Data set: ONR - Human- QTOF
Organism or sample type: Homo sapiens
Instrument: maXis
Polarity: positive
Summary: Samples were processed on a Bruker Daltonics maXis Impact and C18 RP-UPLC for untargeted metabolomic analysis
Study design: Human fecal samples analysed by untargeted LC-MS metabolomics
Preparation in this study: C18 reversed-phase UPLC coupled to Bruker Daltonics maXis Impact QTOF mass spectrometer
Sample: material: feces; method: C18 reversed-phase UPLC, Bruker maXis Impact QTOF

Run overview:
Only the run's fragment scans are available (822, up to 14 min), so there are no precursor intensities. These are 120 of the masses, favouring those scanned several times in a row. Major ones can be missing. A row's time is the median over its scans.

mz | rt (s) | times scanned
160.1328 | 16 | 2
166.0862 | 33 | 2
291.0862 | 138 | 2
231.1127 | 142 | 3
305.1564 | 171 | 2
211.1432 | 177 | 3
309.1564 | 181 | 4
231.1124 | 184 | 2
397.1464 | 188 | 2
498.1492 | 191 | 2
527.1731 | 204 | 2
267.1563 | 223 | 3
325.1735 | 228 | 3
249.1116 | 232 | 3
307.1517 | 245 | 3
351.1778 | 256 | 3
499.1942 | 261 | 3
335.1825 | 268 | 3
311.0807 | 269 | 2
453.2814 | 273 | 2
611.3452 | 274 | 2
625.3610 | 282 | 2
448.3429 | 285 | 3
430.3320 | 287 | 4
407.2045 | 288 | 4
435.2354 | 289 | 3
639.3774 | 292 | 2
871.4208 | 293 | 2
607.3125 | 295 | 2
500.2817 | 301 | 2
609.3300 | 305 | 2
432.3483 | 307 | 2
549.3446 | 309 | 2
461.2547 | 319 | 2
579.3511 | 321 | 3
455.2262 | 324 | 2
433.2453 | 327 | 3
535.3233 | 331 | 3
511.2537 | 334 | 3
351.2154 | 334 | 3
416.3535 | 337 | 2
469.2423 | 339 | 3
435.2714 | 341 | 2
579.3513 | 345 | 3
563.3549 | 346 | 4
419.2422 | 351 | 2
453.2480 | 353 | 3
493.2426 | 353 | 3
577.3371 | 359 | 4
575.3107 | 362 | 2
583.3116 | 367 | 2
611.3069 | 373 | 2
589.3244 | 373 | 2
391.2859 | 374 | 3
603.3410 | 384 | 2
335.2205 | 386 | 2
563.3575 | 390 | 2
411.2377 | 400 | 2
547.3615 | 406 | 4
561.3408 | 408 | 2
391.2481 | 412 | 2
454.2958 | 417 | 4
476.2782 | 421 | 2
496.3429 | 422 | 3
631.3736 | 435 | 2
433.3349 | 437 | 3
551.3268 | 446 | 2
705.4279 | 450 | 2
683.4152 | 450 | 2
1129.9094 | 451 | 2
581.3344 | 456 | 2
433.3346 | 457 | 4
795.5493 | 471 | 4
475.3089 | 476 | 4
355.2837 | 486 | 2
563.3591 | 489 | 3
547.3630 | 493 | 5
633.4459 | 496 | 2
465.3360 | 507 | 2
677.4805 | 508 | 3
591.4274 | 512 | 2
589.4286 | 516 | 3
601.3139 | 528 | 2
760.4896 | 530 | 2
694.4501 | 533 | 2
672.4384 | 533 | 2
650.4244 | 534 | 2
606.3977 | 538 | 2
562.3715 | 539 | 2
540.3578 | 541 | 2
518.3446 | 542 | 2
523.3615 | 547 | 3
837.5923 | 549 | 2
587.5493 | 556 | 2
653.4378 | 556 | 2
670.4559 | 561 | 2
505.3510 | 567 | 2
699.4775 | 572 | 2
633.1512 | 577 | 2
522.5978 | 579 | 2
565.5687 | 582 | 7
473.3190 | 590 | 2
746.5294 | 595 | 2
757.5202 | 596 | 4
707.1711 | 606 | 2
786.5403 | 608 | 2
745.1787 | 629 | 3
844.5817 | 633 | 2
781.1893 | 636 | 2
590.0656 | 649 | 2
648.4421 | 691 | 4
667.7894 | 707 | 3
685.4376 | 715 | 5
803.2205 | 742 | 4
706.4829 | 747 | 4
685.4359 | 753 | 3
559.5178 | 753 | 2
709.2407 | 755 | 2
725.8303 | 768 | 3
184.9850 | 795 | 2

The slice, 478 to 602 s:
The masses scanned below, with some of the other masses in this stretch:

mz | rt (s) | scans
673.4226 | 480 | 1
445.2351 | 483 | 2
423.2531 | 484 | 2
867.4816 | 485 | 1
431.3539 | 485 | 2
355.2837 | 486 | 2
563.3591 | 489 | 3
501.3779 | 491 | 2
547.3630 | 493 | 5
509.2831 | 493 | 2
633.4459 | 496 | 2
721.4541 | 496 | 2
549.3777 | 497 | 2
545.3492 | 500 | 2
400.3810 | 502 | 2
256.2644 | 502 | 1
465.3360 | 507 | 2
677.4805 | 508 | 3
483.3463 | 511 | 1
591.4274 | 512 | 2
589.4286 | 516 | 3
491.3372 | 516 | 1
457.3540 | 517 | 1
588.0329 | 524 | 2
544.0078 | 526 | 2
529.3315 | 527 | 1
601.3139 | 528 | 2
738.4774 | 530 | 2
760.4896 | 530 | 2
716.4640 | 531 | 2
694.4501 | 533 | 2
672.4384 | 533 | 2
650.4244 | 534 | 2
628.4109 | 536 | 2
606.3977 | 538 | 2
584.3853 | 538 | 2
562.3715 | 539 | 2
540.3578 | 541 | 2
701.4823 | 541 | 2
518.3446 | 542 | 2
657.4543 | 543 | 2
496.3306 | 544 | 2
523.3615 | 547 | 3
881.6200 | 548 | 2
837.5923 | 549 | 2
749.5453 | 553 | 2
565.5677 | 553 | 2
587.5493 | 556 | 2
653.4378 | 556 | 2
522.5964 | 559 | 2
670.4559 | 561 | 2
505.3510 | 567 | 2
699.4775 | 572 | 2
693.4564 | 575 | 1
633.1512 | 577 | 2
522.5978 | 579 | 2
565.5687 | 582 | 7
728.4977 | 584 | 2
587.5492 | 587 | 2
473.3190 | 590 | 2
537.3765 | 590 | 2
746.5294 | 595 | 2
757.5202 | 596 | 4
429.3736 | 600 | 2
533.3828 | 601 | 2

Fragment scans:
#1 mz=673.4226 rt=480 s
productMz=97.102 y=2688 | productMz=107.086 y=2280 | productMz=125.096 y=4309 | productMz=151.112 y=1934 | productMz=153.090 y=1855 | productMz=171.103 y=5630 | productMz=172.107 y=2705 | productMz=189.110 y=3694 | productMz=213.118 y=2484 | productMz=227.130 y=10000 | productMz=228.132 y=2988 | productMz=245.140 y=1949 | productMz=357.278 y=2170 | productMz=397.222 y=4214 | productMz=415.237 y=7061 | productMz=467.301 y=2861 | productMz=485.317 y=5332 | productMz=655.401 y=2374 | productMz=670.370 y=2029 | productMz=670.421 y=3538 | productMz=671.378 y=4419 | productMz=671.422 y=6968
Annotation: A weak lead: PC 25:1;O, C33H64NO9P, [M+Na]+. The selected precursor is its M+1 isotope peak.

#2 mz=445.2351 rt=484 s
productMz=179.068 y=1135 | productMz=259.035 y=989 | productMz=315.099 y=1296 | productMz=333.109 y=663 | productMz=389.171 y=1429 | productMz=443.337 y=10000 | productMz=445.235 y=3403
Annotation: Mass differences fit C4H8 to 389.171. Assigned product ions: 389.171 C16H31NaO7P+, 315.099 C12H21NaO6P+. Ion formula probably C20H39NaO7P+. Much of the strong signal is not assigned to this ion.

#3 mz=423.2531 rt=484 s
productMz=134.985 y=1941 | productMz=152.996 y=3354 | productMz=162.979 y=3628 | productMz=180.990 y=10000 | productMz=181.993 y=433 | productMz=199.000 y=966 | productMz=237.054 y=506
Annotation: Tentatively dibutyl 2-dibutoxyphosphorylbutanedioate, CCCCOC(=O)CC(C(=O)OCCCC)P(=O)(OCCCC)OCCCC (C20H39O7P, [M+H]+). This scan alone may not settle the call.
Ranked candidates for C20H39O7P [M+H]+:
- dibutyl 2-dibutoxyphosphorylbutanedioate, CCCCOC(=O)CC(C(=O)OCCCC)P(=O)(OCCCC)OCCCC, p=0.58
- none of these, p=0.42

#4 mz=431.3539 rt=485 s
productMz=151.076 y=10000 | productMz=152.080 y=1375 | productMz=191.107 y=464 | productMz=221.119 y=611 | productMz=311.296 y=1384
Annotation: Assigned product ions: 311.296 C20H39O2+, 221.119 C13H17O3+, 191.107 C12H15O2+, 151.076 C9H11O2+. Likely formula C28H46O3 ([M+H]+, ion C28H47O3+). Class: Prenol lipids.
Ranked candidates for C28H46O3 [M+H]+:
- Cc1c(O)cc2c(c1C)OC(C)(C(=O)CCC(C)CCCC(C)CCCC(C)C)CC2 (in silico), p=0.08
- Cc1c(O)cc2c(c1C)OC(C)(CCCC(C)CCCC(C)CCCC(C)C)CC2=O, p=0.04
- none of these, p=0.88

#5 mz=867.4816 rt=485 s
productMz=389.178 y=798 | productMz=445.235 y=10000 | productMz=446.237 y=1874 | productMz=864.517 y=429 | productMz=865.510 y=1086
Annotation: Comes out with scan 3, and the two masses fit one molecule, C20H39O7P, as [M+H]+ there and [2M+Na]+ here. So this ion is probably C40H78NaO14P2+.

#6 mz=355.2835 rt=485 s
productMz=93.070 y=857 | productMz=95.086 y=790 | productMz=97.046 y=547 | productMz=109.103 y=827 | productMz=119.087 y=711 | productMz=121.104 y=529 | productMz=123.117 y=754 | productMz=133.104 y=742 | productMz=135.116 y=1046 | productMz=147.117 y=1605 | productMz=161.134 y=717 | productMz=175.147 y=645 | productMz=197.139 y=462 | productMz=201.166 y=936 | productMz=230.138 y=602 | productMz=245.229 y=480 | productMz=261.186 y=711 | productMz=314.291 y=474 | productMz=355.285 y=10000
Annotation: Fragment formulas: 147.117 C11H15+, 135.116 C10H15+, 93.070 C7H9+. Ion formula probably C21H39O4+.

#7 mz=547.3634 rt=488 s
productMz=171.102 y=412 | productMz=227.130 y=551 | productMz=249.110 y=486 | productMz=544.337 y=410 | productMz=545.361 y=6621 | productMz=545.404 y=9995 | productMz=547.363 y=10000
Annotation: Ion formula probably C30H52NaO7+. This scan alone may not settle the call.

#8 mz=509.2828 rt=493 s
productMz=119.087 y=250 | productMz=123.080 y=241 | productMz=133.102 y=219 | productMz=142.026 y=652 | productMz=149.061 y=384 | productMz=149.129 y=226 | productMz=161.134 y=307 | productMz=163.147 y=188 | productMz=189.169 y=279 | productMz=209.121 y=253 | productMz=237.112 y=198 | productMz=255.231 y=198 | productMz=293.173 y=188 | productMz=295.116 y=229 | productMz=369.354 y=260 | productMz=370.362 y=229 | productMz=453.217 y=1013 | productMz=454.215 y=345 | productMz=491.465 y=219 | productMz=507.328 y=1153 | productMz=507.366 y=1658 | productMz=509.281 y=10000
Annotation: Mass differences fit C4H8 to 453.217. Ion formula probably C29H43NaO4P+. This ion alone may not settle the call.

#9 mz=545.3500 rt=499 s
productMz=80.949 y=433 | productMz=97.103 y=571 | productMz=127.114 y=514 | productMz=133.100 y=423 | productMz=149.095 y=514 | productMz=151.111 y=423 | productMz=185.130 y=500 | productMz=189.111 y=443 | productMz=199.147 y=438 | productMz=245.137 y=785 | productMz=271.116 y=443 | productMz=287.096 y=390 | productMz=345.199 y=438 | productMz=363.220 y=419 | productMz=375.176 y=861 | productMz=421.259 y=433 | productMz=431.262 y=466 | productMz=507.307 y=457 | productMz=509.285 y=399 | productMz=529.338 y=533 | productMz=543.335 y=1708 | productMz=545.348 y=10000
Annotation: Ion formula probably C30H50NaO7+. This scan alone may not settle the call.

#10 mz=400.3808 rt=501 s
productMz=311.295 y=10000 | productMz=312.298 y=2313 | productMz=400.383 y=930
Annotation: The ion is C24H50NO3+. This scan alone may not settle the call.

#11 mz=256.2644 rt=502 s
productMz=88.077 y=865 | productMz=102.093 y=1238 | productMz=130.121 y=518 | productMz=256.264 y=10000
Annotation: Assigned ions: 102.093 C5H12NO+, 88.077 C4H10NO+. Likely formula C16H33NO ([M+H]+, ion C16H34NO+).
Ranked candidates for C16H33NO [M+H]+:
- N-tetradecylacetamide, CCCCCCCCCCCCCCNC(C)=O, p=0.22
- 5-methyl-N-(7-methyloctyl)hexanamide, CC(C)CCCCCCNC(=O)CCCC(C)C, p=0.15
- Palmitamide, CCCCCCCCCCCCCCCC(N)=O, p=0.13
- N-(12-methyltridecyl)acetamide, CC(=O)NCCCCCCCCCCCC(C)C, p=0.11
- N-methylpentadecanamide, CCCCCCCCCCCCCCC(=O)NC, p=0.08
- none of these, p=0.31

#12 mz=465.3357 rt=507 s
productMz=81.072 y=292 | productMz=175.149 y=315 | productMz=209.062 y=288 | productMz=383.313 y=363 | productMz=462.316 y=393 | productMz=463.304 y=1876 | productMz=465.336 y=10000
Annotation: The ion is C29H46NaO3+. This ion alone may not settle the call.

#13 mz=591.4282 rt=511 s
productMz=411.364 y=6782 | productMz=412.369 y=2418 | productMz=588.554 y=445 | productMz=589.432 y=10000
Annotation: Mass differences fit C6H12O6 to 411.364. Ion formula probably C35H59O7+.

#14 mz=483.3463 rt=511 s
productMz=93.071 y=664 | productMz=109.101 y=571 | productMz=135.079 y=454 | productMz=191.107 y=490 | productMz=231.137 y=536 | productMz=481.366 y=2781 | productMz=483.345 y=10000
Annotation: Assigned ions: 191.107 C12H15O2+, 135.079 C7H12NaO+, 93.071 C7H9+. Ion formula probably C29H48NaO4+.

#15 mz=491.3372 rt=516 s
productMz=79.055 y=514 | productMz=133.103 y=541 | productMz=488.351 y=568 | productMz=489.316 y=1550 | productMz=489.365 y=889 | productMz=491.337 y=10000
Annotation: Ion formula probably C27H48NaO6+. This scan alone may not settle the call.

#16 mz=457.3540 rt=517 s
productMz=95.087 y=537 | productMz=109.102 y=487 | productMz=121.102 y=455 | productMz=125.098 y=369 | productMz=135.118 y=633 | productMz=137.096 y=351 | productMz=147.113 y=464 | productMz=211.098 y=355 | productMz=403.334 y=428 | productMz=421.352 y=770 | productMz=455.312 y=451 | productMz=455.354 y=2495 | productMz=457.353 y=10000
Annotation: Ion formula probably C26H49O6+. This ion alone may not settle the call.

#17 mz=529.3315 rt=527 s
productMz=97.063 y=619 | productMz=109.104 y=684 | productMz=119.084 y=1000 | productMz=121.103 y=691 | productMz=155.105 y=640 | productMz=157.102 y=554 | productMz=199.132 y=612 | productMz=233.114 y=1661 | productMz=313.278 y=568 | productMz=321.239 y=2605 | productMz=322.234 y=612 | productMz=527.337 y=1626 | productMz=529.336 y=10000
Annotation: Low-mass fragments fit 157.102 C12H13+, 121.103 C9H13+. No formula scored well. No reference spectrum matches.

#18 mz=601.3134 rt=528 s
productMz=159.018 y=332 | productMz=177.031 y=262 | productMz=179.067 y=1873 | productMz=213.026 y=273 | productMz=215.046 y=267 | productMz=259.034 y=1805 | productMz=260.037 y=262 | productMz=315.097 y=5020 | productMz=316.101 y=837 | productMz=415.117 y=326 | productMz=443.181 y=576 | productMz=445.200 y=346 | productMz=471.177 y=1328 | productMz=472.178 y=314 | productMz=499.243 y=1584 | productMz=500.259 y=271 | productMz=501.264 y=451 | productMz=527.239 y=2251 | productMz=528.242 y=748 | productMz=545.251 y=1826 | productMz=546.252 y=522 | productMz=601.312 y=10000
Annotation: Mass differences fit C4H8 to 545.251. Fragments: 545.251 C24H43NaO10P+, 527.239 C24H41NaO9P+, 471.177 C20H33NaO9P+, 443.181 C19H33NaO8P+, 259.034 C8H13NaO6P+, 179.067 C8H12NaO3+. Likely formula C28H51O10P ([M+Na]+, ion C28H51NaO10P+).

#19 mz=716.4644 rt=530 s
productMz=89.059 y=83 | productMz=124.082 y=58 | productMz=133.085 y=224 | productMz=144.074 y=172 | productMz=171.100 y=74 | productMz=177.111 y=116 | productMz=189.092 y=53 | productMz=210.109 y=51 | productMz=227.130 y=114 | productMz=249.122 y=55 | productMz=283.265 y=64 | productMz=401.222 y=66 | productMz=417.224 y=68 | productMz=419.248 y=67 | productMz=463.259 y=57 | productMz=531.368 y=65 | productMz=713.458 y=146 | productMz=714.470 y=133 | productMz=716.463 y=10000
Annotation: Ion formula probably C34H70NO12S+.

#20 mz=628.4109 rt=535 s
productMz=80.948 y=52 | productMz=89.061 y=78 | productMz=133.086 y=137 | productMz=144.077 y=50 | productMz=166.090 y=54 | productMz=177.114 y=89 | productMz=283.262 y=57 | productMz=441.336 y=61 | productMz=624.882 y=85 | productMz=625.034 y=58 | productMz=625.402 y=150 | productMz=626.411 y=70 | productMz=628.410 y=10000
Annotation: Ion formula probably C30H62NO10S+. This scan alone may not settle the call.

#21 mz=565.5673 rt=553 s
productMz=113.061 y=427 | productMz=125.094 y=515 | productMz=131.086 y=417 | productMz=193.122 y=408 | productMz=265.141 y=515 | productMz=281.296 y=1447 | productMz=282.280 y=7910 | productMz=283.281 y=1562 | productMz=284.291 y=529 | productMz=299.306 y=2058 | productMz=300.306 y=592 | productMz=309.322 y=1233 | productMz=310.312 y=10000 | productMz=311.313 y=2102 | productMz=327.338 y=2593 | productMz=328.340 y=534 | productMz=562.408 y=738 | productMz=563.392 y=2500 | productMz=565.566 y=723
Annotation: Assigned product ions: 327.338 C20H43N2O+, 310.312 C20H40NO+, 299.306 C18H39N2O+, 282.280 C18H36NO+. Likely N-[2-(hexadecanoylamino)ethyl]octadecanamide, CCCCCCCCCCCCCCCCCC(=O)NCCNC(=O)CCCCCCCCCCCCCCC or a close isomer (C36H72N2O2, [M+H]+).

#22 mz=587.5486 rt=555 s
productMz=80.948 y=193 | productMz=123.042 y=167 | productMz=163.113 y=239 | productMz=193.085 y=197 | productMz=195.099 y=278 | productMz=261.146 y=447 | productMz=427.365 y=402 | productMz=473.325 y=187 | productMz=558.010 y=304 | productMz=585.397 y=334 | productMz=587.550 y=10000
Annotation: Elutes with scan 21, and together they fit one molecule, C36H72N2O2, as [M+H]+ there and [M+Na]+ here. That would make the ion C36H72N2NaO2+.

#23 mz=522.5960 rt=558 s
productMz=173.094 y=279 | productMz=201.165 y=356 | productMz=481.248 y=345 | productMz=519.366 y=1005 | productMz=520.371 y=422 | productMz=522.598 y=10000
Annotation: The ion is C36H76N+. This scan alone may not settle the call.

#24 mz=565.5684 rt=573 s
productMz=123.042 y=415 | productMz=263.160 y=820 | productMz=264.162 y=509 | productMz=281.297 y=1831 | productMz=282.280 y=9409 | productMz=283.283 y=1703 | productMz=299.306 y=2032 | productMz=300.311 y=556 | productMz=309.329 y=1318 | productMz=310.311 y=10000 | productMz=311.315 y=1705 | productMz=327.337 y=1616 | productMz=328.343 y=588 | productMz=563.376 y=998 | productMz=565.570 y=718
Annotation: Fragment formulas: 310.311 C20H40NO+, 299.306 C18H39N2O+, 282.280 C18H36NO+, 281.297 C18H37N2+. Likely N-[2-(hexadecanoylamino)ethyl]octadecanamide, CCCCCCCCCCCCCCCCCC(=O)NCCNC(=O)CCCCCCCCCCCCCCC or a close isomer (C36H72N2O2, [M+H]+).

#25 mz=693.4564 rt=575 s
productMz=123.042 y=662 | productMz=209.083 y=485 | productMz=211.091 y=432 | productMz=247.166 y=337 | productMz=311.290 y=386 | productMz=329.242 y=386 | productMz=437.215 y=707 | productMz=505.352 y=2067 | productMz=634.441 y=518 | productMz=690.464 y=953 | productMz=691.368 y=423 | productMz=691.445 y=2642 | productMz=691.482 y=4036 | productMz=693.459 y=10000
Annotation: The ion is C37H66NaO10+. This scan alone may not settle the call.

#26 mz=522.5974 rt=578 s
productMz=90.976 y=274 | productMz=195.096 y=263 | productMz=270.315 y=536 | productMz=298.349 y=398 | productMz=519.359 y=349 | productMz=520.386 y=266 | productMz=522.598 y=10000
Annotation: Peaks explained: 298.349 C20H44N+, 270.315 C18H40N+. Ion formula probably C36H76N+.

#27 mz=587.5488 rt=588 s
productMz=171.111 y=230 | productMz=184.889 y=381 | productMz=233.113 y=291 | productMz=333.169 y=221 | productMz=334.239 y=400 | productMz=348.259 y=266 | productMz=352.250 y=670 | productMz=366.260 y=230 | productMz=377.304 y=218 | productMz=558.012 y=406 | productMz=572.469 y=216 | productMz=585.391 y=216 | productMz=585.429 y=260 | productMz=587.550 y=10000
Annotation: This mass peaks at the same time as that of scan 24, and together they fit one molecule, C36H72N2O2, as [M+H]+ there and [M+Na]+ here. The ion is then C36H72N2NaO2+.

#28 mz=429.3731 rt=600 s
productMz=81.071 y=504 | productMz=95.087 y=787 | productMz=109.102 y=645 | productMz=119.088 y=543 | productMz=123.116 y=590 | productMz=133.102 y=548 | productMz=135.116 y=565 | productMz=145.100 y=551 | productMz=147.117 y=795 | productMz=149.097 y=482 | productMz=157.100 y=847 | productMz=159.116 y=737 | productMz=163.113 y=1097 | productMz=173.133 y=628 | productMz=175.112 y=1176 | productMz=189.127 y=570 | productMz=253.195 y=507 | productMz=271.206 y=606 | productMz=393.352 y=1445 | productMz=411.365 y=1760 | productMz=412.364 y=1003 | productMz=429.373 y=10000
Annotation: Mass differences fit 2 H2O to 393.352. Peaks explained: 411.365 C29H47O+, 393.352 C29H45+. Tentatively CCC(CCC(C)C1CCC2C3C(=O)C=C4CC(O)CCC4(C)C3CCC12C)C(C)C or a related isomer (C29H48O2, [M+H]+). Class: Steroids and steroid derivatives.
Ranked candidates for C29H48O2 [M+H]+:
- CCC(CCC(C)C1CCC2C3C(=O)C=C4CC(O)CCC4(C)C3CCC12C)C(C)C, p=0.35
- CCC(CCC(C)C1CCC2C3C(C=O)=C4CC(O)CCC4(C)C3CCC12C)C(C)C, p=0.07
- Stigmastane-3,6-dione, CCC(CCC(C)C1CCC2C3CC(=O)C4CC(=O)CCC4(C)C3CCC12C)C(C)C, p=0.05
- none of these, p=0.53

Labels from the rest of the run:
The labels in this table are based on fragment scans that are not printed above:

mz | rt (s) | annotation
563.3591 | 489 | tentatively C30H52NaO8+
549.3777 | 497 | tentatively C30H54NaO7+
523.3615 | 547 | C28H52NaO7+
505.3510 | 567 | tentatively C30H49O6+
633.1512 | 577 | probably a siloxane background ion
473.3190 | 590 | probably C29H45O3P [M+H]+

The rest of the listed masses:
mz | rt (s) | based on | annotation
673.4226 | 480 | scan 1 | perhaps an isotope peak of C33H64NNaO9P+
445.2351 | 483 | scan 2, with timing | probably [M+Na]+ of the molecule that gives 423.2531 (tentatively dibutyl 2-dibutoxyphosphorylbutanedioate), usually a lab contaminant
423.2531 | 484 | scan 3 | tentatively dibutyl 2-dibutoxyphosphorylbutanedioate, C20H39O7P [M+H]+, usually a lab contaminant
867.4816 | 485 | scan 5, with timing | probably [2M+Na]+ of the molecule that gives 423.2531 (tentatively dibutyl 2-dibutoxyphosphorylbutanedioate), usually a lab contaminant
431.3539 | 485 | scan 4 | probably C28H46O3 [M+H]+
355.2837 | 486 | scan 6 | tentatively C21H39O4+
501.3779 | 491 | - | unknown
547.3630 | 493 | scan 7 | tentatively C30H52NaO7+
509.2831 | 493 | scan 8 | tentatively C29H43NaO4P+
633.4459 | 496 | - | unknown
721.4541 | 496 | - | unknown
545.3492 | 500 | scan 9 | tentatively C30H50NaO7+
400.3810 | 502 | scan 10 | probably C24H50NO3+
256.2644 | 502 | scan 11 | probably C16H33NO [M+H]+
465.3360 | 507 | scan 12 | probably C29H46NaO3+
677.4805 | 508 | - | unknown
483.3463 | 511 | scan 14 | tentatively C29H48NaO4+
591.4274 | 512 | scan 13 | tentatively C35H59O7+
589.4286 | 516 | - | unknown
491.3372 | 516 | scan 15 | tentatively C27H48NaO6+
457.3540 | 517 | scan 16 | tentatively C26H49O6+
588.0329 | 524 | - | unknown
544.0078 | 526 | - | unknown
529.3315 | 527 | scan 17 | unknown
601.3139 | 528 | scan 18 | probably C28H51O10P [M+Na]+
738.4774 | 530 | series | probably a PEG-type polymer or detergent, one of a series 44.026 Da apart in neutral mass
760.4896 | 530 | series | probably a PEG-type polymer or detergent, one of a series 44.026 Da apart in neutral mass
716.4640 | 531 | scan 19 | tentatively C34H70NO12S+, in a PEG-type series, so probably a contaminant
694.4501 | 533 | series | probably a PEG-type polymer or detergent, one of a series 44.026 Da apart in neutral mass
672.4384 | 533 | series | probably a PEG-type polymer or detergent, one of a series 44.026 Da apart in neutral mass
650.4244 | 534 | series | probably a PEG-type polymer or detergent, one of a series 44.026 Da apart in neutral mass
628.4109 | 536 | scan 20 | tentatively C30H62NO10S+, in a PEG-type series, so probably a contaminant
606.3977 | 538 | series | probably a PEG-type polymer or detergent, one of a series 44.026 Da apart in neutral mass
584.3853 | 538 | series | probably a PEG-type polymer or detergent, one of a series 44.026 Da apart in neutral mass
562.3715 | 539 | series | probably a PEG-type polymer or detergent, one of a series 44.026 Da apart in neutral mass
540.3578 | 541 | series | probably a PEG-type polymer or detergent, one of a series 44.026 Da apart in neutral mass
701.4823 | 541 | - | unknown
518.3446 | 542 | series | probably a PEG-type polymer or detergent, one of a series 44.026 Da apart in neutral mass
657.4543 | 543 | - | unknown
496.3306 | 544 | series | probably a PEG-type polymer or detergent, one of a series 44.026 Da apart in neutral mass
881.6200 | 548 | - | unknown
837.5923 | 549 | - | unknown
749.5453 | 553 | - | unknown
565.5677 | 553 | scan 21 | likely N-[2-(hexadecanoylamino)ethyl]octadecanamide or an isomer, C36H72N2O2 [M+H]+, usually a lab contaminant
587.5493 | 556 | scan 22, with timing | probably [M+Na]+ of the molecule that gives 565.5677 (likely N-[2-(hexadecanoylamino)ethyl]octadecanamide or an isomer), usually a lab contaminant
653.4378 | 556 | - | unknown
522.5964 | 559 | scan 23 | probably C36H76N+
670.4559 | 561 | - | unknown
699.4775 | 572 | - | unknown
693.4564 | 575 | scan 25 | probably C37H66NaO10+
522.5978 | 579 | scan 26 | tentatively C36H76N+
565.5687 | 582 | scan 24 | likely N-[2-(hexadecanoylamino)ethyl]octadecanamide or an isomer, C36H72N2O2 [M+H]+, usually a lab contaminant
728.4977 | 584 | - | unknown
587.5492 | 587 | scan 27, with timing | probably [M+Na]+ of the molecule that gives 565.5687 (likely N-[2-(hexadecanoylamino)ethyl]octadecanamide or an isomer), usually a lab contaminant
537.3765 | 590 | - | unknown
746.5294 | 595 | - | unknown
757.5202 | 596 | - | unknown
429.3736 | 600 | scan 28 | tentatively CCC(CCC(C)C1CCC2C3C(=O)C=C4CC(O)CCC4(C)C3CCC12C)C(C)C or an isomer, C29H48O2 [M+H]+
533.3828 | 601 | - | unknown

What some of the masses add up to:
- At 484 s, 3 masses probably come from one molecule, tentatively dibutyl 2-dibutoxyphosphorylbutanedioate (C20H39O7P), usually a lab contaminant: 423.2531 [M+H]+, 445.2351 [M+Na]+ and 867.4816 [2M+Na]+.
- At 553 s, 2 masses probably come from one molecule, likely N-[2-(hexadecanoylamino)ethyl]octadecanamide or an isomer (C36H72N2O2), usually a lab contaminant: 565.5677 [M+H]+ and 587.5493 [M+Na]+.
- At 582 s, 2 masses probably come from one molecule, likely N-[2-(hexadecanoylamino)ethyl]octadecanamide or an isomer (C36H72N2O2), usually a lab contaminant: 565.5687 [M+H]+ and 587.5492 [M+Na]+.